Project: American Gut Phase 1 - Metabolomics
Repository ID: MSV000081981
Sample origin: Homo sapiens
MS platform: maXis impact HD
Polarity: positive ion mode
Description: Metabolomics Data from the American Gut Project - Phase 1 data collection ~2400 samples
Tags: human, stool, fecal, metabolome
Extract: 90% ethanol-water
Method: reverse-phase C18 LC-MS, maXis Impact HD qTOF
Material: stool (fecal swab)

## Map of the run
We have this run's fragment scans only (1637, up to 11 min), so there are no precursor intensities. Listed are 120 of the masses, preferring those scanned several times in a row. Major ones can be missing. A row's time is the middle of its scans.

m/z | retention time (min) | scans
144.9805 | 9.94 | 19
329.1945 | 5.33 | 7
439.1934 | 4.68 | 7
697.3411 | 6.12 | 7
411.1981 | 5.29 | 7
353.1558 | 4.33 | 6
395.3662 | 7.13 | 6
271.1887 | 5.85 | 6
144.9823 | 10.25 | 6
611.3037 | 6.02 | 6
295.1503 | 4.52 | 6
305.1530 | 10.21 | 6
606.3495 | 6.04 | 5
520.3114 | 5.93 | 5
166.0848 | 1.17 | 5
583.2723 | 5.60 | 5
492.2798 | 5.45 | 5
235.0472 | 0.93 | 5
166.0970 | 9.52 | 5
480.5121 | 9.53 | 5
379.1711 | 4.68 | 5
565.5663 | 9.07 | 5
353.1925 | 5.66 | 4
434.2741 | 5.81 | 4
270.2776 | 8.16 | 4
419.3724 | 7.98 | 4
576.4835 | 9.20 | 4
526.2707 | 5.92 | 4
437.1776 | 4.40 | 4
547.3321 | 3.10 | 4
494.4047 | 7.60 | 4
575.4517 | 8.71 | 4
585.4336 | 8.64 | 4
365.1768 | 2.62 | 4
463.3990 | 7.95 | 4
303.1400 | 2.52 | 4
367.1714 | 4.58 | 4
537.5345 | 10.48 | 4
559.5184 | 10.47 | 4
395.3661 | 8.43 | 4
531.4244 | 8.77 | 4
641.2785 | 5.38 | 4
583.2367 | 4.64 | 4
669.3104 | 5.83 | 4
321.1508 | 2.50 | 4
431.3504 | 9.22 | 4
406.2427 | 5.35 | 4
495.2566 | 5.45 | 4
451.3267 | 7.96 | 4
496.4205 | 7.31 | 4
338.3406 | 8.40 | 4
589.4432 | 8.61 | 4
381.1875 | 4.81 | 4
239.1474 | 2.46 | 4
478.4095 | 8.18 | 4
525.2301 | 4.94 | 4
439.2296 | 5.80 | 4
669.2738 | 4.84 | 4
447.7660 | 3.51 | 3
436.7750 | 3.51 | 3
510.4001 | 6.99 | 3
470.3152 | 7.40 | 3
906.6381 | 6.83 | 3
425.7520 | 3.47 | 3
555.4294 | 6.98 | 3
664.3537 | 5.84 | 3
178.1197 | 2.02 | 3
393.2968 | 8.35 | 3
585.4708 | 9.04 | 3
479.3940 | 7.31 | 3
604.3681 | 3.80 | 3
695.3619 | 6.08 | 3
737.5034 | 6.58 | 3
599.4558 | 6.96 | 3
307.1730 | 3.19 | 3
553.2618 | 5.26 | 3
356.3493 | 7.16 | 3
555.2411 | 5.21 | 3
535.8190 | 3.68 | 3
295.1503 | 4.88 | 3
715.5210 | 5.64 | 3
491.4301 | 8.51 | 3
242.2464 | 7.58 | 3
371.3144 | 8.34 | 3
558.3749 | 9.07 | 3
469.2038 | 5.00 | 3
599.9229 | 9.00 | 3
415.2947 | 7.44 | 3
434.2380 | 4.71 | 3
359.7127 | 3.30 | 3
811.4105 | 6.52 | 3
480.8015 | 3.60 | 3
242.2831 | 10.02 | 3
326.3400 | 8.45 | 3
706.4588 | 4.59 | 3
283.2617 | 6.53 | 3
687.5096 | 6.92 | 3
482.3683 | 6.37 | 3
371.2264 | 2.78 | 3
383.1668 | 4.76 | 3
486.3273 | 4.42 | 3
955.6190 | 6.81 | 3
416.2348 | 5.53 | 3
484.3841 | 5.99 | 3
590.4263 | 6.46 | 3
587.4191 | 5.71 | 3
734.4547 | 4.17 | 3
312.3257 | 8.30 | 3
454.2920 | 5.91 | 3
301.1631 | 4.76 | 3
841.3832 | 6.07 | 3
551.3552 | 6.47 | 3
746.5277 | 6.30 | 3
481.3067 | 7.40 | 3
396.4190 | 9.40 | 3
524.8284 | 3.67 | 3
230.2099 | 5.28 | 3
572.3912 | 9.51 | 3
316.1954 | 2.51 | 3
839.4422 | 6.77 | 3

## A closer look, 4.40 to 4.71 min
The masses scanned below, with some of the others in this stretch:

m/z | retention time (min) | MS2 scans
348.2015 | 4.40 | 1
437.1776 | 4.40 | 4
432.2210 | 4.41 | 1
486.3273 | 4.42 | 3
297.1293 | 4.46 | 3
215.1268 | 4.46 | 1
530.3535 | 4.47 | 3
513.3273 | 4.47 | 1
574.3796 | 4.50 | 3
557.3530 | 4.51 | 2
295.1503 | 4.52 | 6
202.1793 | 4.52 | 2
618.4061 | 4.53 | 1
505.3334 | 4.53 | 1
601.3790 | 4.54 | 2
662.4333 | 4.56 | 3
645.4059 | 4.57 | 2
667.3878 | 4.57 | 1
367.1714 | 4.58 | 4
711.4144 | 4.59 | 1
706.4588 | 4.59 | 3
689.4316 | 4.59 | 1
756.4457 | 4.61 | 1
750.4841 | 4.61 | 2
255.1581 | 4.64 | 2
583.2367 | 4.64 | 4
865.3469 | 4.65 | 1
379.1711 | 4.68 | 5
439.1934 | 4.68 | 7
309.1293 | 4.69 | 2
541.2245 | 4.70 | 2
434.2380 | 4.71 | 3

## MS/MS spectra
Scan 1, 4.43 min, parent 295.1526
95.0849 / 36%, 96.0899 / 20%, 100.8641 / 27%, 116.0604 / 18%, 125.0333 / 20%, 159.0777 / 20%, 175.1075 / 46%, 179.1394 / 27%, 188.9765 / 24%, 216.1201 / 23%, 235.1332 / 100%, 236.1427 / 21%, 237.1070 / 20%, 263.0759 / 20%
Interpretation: Low-mass fragments fit 95.0849 C7H11+.

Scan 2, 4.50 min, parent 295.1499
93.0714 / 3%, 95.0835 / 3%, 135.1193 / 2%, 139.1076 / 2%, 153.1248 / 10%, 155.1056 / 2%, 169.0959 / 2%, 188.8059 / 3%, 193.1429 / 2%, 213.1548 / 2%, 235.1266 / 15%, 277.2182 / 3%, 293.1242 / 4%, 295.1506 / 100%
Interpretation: Ion formula probably C14H24NaO5+. A better scan would help confirm this.

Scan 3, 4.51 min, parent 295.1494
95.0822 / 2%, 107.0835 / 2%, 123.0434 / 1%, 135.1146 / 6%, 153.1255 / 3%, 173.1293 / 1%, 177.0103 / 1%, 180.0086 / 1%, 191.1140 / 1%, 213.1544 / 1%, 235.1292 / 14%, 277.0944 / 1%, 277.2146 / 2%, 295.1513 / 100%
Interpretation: Ion C14H24NaO5+, likely [M+Na]+ of C14H24O5; structure open. A better scan would help confirm this. Estimated probability 0.74.
Peak assignments:
  295.1513 C14H24NaO5+ (precursor)
  235.1292 C12H20NaO3+
  153.1255 C8H18NaO+
  123.0434 C7H7O2+
Ranked candidates for C14H24O5 [M+Na]+:
  0.15 CC(=O)OC1CC(C(C)(C)O)C(OC(C)=O)CC1C
  0.85 not listed

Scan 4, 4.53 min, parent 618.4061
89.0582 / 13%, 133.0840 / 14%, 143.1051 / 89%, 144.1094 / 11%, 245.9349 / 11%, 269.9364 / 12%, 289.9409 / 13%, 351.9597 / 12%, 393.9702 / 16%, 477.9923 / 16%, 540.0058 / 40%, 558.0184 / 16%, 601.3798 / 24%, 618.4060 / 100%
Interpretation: Composition C28H60NO13+; not identified further. A better scan would help confirm this. Some main peaks are unassigned, so the spectrum may be mixed.

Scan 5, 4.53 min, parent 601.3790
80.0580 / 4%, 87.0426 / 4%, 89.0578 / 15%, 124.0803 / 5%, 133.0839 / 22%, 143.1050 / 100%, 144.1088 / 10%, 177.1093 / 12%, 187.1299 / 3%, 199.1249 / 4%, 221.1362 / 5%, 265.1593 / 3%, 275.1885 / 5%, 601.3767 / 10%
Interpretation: Ion formula probably C28H57O13+. A better scan would help confirm this. Some main peaks are unassigned, so the spectrum may be mixed.

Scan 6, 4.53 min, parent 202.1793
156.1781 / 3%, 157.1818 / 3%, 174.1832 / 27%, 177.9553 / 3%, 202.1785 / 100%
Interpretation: Composition C11H24NO2+; not identified further. A better scan would help confirm this.

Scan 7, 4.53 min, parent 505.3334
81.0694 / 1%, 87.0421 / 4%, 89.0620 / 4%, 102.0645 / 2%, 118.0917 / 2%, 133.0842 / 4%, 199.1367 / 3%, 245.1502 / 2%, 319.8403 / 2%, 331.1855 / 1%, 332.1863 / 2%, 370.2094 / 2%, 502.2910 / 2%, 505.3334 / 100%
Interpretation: Ion formula probably C24H50NaO9+. Another ion of the same compound would help confirm this.

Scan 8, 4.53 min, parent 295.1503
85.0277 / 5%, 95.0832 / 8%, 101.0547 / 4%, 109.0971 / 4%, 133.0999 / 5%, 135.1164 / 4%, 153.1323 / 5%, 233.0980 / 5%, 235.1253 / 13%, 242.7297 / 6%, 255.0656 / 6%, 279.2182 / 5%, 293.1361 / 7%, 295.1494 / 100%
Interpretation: Ion formula probably C14H24NaO5+. A better scan would help confirm this.

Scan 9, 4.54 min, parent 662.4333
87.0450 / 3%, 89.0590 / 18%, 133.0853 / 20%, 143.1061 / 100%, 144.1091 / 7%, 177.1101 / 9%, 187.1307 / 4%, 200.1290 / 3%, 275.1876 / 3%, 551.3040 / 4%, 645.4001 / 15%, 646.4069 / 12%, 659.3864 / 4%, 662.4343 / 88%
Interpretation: Tentatively CCCCCC(=O)OCCOCCOCCOCCOCCOCCOCCOCCOCCOCCOCCOCCO (C30H60O14, [M+NH4]+). Estimated probability 0.67.
Peak assignments:
  662.4343 C30H64NO14+ (precursor)
  143.1061 C8H15O2+
  89.0590 C4H9O2+
Ranked candidates for C30H60O14 [M+NH4]+:
  0.67 CCCCCC(=O)OCCOCCOCCOCCOCCOCCOCCOCCOCCOCCOCCOCCO
  0.33 not listed

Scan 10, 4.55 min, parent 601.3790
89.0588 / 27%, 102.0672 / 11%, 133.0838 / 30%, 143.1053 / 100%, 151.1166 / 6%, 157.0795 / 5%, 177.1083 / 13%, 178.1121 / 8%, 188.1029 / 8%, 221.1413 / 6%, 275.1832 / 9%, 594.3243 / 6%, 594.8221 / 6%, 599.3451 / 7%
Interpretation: Ion formula probably C28H57O13+. A better scan would help confirm this.

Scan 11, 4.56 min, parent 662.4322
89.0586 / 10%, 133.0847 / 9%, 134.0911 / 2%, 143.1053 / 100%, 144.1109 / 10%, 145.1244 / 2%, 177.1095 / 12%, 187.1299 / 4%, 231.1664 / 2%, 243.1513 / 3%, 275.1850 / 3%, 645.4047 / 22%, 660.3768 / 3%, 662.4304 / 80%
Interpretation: Composition C30H64NO14+; not identified further. A better scan would help confirm this.

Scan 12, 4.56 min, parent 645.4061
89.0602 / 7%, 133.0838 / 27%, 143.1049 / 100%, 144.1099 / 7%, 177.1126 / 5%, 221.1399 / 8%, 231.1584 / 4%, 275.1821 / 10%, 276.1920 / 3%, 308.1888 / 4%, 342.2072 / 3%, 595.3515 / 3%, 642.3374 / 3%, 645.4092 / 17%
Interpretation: Comes out with scan 9, and the two masses fit one molecule, C30H60O14, as [M+NH4]+ there and [M+H]+ here. That would make the ion C30H61O14+.

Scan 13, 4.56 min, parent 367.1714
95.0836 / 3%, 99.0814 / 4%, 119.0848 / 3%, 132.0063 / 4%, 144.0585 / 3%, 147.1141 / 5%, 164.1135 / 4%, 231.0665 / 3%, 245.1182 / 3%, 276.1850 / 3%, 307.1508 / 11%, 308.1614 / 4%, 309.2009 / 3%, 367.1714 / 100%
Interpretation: Ion formula probably C17H28NaO7+. A better scan would help confirm this.

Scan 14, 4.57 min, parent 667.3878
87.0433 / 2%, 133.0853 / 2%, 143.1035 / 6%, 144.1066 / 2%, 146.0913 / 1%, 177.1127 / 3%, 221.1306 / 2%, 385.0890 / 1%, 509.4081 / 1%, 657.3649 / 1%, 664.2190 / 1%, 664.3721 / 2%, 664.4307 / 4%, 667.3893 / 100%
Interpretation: Comes out with scan 9, and the two masses fit one molecule, C30H60O14, as [M+NH4]+ there and [M+Na]+ here. The ion is then C30H60NaO14+.

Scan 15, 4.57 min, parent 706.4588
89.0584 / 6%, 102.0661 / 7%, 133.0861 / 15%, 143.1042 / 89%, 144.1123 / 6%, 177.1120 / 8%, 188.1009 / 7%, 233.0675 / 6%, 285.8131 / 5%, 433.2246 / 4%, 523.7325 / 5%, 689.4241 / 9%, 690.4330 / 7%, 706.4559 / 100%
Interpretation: Ion formula probably C32H68NO15+. A better scan would help confirm this.

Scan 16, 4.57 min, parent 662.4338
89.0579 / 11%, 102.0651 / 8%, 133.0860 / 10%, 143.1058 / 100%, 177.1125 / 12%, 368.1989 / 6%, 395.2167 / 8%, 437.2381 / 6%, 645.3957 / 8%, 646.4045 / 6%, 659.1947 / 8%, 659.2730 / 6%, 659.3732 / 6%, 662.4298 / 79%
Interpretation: Ion formula probably C30H64NO14+. A better scan would help confirm this. Estimated probability 0.89.
Peak assignments:
  662.4298 C30H64NO14+ (precursor)
  143.1058 C8H15O2+

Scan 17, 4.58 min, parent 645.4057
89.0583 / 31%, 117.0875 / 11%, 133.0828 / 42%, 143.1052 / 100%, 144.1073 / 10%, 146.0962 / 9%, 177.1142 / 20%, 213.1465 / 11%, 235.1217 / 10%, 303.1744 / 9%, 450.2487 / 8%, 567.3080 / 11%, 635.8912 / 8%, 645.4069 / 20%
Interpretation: Comes out with scan 9, and together they fit one molecule, C30H60O14, as [M+NH4]+ there and [M+H]+ here. The ion is then C30H61O14+.

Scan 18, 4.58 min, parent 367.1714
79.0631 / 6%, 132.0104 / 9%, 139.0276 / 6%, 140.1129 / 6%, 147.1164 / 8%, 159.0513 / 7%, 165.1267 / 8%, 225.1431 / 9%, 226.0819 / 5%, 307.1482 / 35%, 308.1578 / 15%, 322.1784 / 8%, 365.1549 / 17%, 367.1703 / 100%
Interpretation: Ion formula probably C17H28NaO7+. A better scan would help confirm this.

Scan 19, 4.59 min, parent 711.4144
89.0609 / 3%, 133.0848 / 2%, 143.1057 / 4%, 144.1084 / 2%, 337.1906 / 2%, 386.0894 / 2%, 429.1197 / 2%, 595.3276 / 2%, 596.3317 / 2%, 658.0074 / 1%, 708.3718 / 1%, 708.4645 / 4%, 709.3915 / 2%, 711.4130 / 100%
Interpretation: Ion formula probably C32H64NaO15+. Another ion of the same compound would help confirm this.

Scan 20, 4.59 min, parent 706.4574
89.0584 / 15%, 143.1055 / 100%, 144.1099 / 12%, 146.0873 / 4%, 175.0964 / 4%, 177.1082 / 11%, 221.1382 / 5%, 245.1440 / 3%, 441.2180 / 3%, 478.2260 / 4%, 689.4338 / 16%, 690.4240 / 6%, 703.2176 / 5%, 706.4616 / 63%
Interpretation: Ion formula probably C32H68NO15+. A better scan would help confirm this. Estimated probability 0.79.
Peak assignments:
  706.4616 C32H68NO15+ (precursor)
  690.4240 C31H64NO15+
  689.4338 C32H65O15+
  221.1382 C10H21O5+
  175.0964 C8H15O4+
  143.1055 C8H15O2+

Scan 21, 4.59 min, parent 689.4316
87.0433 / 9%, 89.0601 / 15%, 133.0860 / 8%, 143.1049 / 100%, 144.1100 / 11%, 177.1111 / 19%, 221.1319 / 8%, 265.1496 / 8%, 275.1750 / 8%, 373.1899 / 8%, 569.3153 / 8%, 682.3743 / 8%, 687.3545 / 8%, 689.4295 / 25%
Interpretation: Ion formula probably C32H65O15+. Another ion of the same compound would help confirm this. Some main peaks are unassigned, so the spectrum may be mixed.

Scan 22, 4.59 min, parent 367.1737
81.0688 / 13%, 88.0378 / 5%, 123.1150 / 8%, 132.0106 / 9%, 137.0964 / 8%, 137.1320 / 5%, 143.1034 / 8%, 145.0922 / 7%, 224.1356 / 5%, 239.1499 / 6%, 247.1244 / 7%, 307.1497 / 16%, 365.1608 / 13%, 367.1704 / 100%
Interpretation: Ion formula probably C17H28NaO7+. A better scan would help confirm this.

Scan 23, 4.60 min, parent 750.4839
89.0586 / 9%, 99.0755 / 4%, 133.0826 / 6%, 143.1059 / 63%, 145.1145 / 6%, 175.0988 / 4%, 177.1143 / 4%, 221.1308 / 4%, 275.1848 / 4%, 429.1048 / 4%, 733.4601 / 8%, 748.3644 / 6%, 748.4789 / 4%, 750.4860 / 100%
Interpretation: Ion formula probably C34H72NO16+. A better scan would help confirm this. Estimated probability 0.62.
Peak assignments:
  750.4860 C34H72NO16+ (precursor)
  733.4601 C34H69O16+
  275.1848 C14H27O5+
  221.1308 C17H17+
  143.1059 C8H15O2+
  89.0586 C4H9O2+
Ranked candidates for C34H68O16 [M+NH4]+:
  0.11 CCCCCC(=O)OCCOCCOCCOCCOCCOCCOCCOCCOCCOCCOCCOCCOCCOCCO (in silico)
  0.89 not listed

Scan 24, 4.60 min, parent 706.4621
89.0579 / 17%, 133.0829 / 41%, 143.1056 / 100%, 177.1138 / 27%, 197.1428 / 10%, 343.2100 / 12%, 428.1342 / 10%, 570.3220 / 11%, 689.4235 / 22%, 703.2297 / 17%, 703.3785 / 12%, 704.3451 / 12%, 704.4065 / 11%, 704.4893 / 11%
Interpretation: Ion formula probably C32H68NO15+. A better scan would help confirm this.

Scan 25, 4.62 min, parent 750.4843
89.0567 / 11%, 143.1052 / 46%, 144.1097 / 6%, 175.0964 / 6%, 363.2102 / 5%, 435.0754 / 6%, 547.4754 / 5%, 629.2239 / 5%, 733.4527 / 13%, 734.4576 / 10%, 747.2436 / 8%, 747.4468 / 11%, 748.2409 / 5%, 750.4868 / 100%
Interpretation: Ion formula probably C34H72NO16+. A better scan would help confirm this.

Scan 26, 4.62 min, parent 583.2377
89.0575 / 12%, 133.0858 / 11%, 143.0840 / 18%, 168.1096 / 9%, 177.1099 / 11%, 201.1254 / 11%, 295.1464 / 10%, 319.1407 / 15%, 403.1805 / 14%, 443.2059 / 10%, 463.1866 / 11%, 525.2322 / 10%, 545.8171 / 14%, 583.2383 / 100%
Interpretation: Ion formula probably C26H40NaO13+. A better scan would help confirm this.

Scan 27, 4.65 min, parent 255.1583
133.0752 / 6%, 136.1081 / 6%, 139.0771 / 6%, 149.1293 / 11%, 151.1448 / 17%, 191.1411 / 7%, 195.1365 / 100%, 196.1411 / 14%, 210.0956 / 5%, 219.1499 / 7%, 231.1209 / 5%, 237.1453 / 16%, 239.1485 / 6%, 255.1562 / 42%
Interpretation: Ion formula probably C12H24NaO4+. A better scan would help confirm this. Estimated probability 0.88.
Peak assignments:
  255.1562 C12H24NaO4+ (precursor)
  237.1453 C12H22NaO3+
  195.1365 C12H19O2+
  191.1411 C11H20NaO+

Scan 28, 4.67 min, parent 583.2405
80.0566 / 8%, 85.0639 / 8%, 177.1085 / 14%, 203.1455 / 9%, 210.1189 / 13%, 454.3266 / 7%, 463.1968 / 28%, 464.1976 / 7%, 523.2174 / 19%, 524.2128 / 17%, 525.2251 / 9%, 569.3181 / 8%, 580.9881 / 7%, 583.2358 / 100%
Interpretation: Neutral losses: C2H4O2 to 523.2174.

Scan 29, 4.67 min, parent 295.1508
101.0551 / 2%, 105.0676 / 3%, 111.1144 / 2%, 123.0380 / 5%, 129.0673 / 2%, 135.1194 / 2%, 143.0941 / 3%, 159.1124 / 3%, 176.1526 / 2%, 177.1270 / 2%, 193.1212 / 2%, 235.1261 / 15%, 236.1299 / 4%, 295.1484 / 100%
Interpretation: Not annotated.

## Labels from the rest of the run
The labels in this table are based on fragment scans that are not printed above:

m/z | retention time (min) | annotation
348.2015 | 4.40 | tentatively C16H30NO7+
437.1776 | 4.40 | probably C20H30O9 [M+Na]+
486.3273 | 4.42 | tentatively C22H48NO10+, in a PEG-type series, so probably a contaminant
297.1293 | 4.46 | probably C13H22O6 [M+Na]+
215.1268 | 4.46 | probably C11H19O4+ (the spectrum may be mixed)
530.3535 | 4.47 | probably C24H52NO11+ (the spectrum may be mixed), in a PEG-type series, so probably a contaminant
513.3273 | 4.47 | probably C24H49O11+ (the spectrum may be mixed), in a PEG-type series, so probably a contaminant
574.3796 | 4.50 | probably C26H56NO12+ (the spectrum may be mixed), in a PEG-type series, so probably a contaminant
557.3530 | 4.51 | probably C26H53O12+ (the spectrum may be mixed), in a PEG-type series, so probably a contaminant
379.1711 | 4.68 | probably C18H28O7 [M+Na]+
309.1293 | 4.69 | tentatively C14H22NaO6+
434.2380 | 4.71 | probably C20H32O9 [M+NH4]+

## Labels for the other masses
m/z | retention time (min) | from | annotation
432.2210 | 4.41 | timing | probably [M+NH4]+ of the molecule that gives 437.1776 (C20H30O9)
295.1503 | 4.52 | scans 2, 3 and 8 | probably C14H24O5 [M+Na]+
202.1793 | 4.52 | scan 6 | probably C11H24NO2+
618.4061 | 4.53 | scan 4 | probably C28H60NO13+ (the spectrum may be mixed), in a PEG-type series, so probably a contaminant
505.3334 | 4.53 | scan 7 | tentatively C24H50NaO9+
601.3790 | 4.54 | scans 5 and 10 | tentatively C28H57O13+ (the spectrum may be mixed), in a PEG-type series, so probably a contaminant
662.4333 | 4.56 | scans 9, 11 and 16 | tentatively CCCCCC(=O)OCCOCCOCCOCCOCCOCCOCCOCCOCCOCCOCCOCCO, C30H60O14 [M+NH4]+, usually a lab contaminant
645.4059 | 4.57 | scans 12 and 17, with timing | probably [M+H]+ of the molecule that gives 662.4333 (C30H60O14), usually a lab contaminant
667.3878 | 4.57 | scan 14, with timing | probably [M+Na]+ of the molecule that gives 662.4333 (C30H60O14), usually a lab contaminant
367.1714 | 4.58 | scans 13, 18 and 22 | tentatively C17H28NaO7+
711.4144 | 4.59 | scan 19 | tentatively C32H64NaO15+
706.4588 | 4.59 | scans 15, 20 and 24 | tentatively C32H68NO15+, in a PEG-type series, so probably a contaminant
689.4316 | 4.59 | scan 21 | tentatively C32H65O15+ (the spectrum may be mixed), in a PEG-type series, so probably a contaminant
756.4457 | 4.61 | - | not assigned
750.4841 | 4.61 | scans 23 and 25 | tentatively C34H72NO16+, in a PEG-type series, so probably a contaminant
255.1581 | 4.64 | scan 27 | tentatively C12H24NaO4+
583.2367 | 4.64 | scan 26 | tentatively C26H40NaO13+
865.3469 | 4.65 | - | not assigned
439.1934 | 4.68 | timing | probably [M+Na]+ of the molecule that gives 434.2380 (C20H32O9)
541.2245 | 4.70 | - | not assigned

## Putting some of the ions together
- At 4.40 min, 2 masses probably come from one molecule, C20H30O9: 437.1776 [M+Na]+ and 432.2210 [M+NH4]+.
- At 4.56 min, 3 masses probably come from one molecule, tentatively CCCCCC(=O)OCCOCCOCCOCCOCCOCCOCCOCCOCCOCCOCCOCCO (C30H60O14), usually a lab contaminant: 662.4333 [M+NH4]+, 645.4059 [M+H]+ and 667.3878 [M+Na]+.
- At 4.71 min, 2 masses probably come from one molecule, C20H32O9: 434.2380 [M+NH4]+ and 439.1934 [M+Na]+.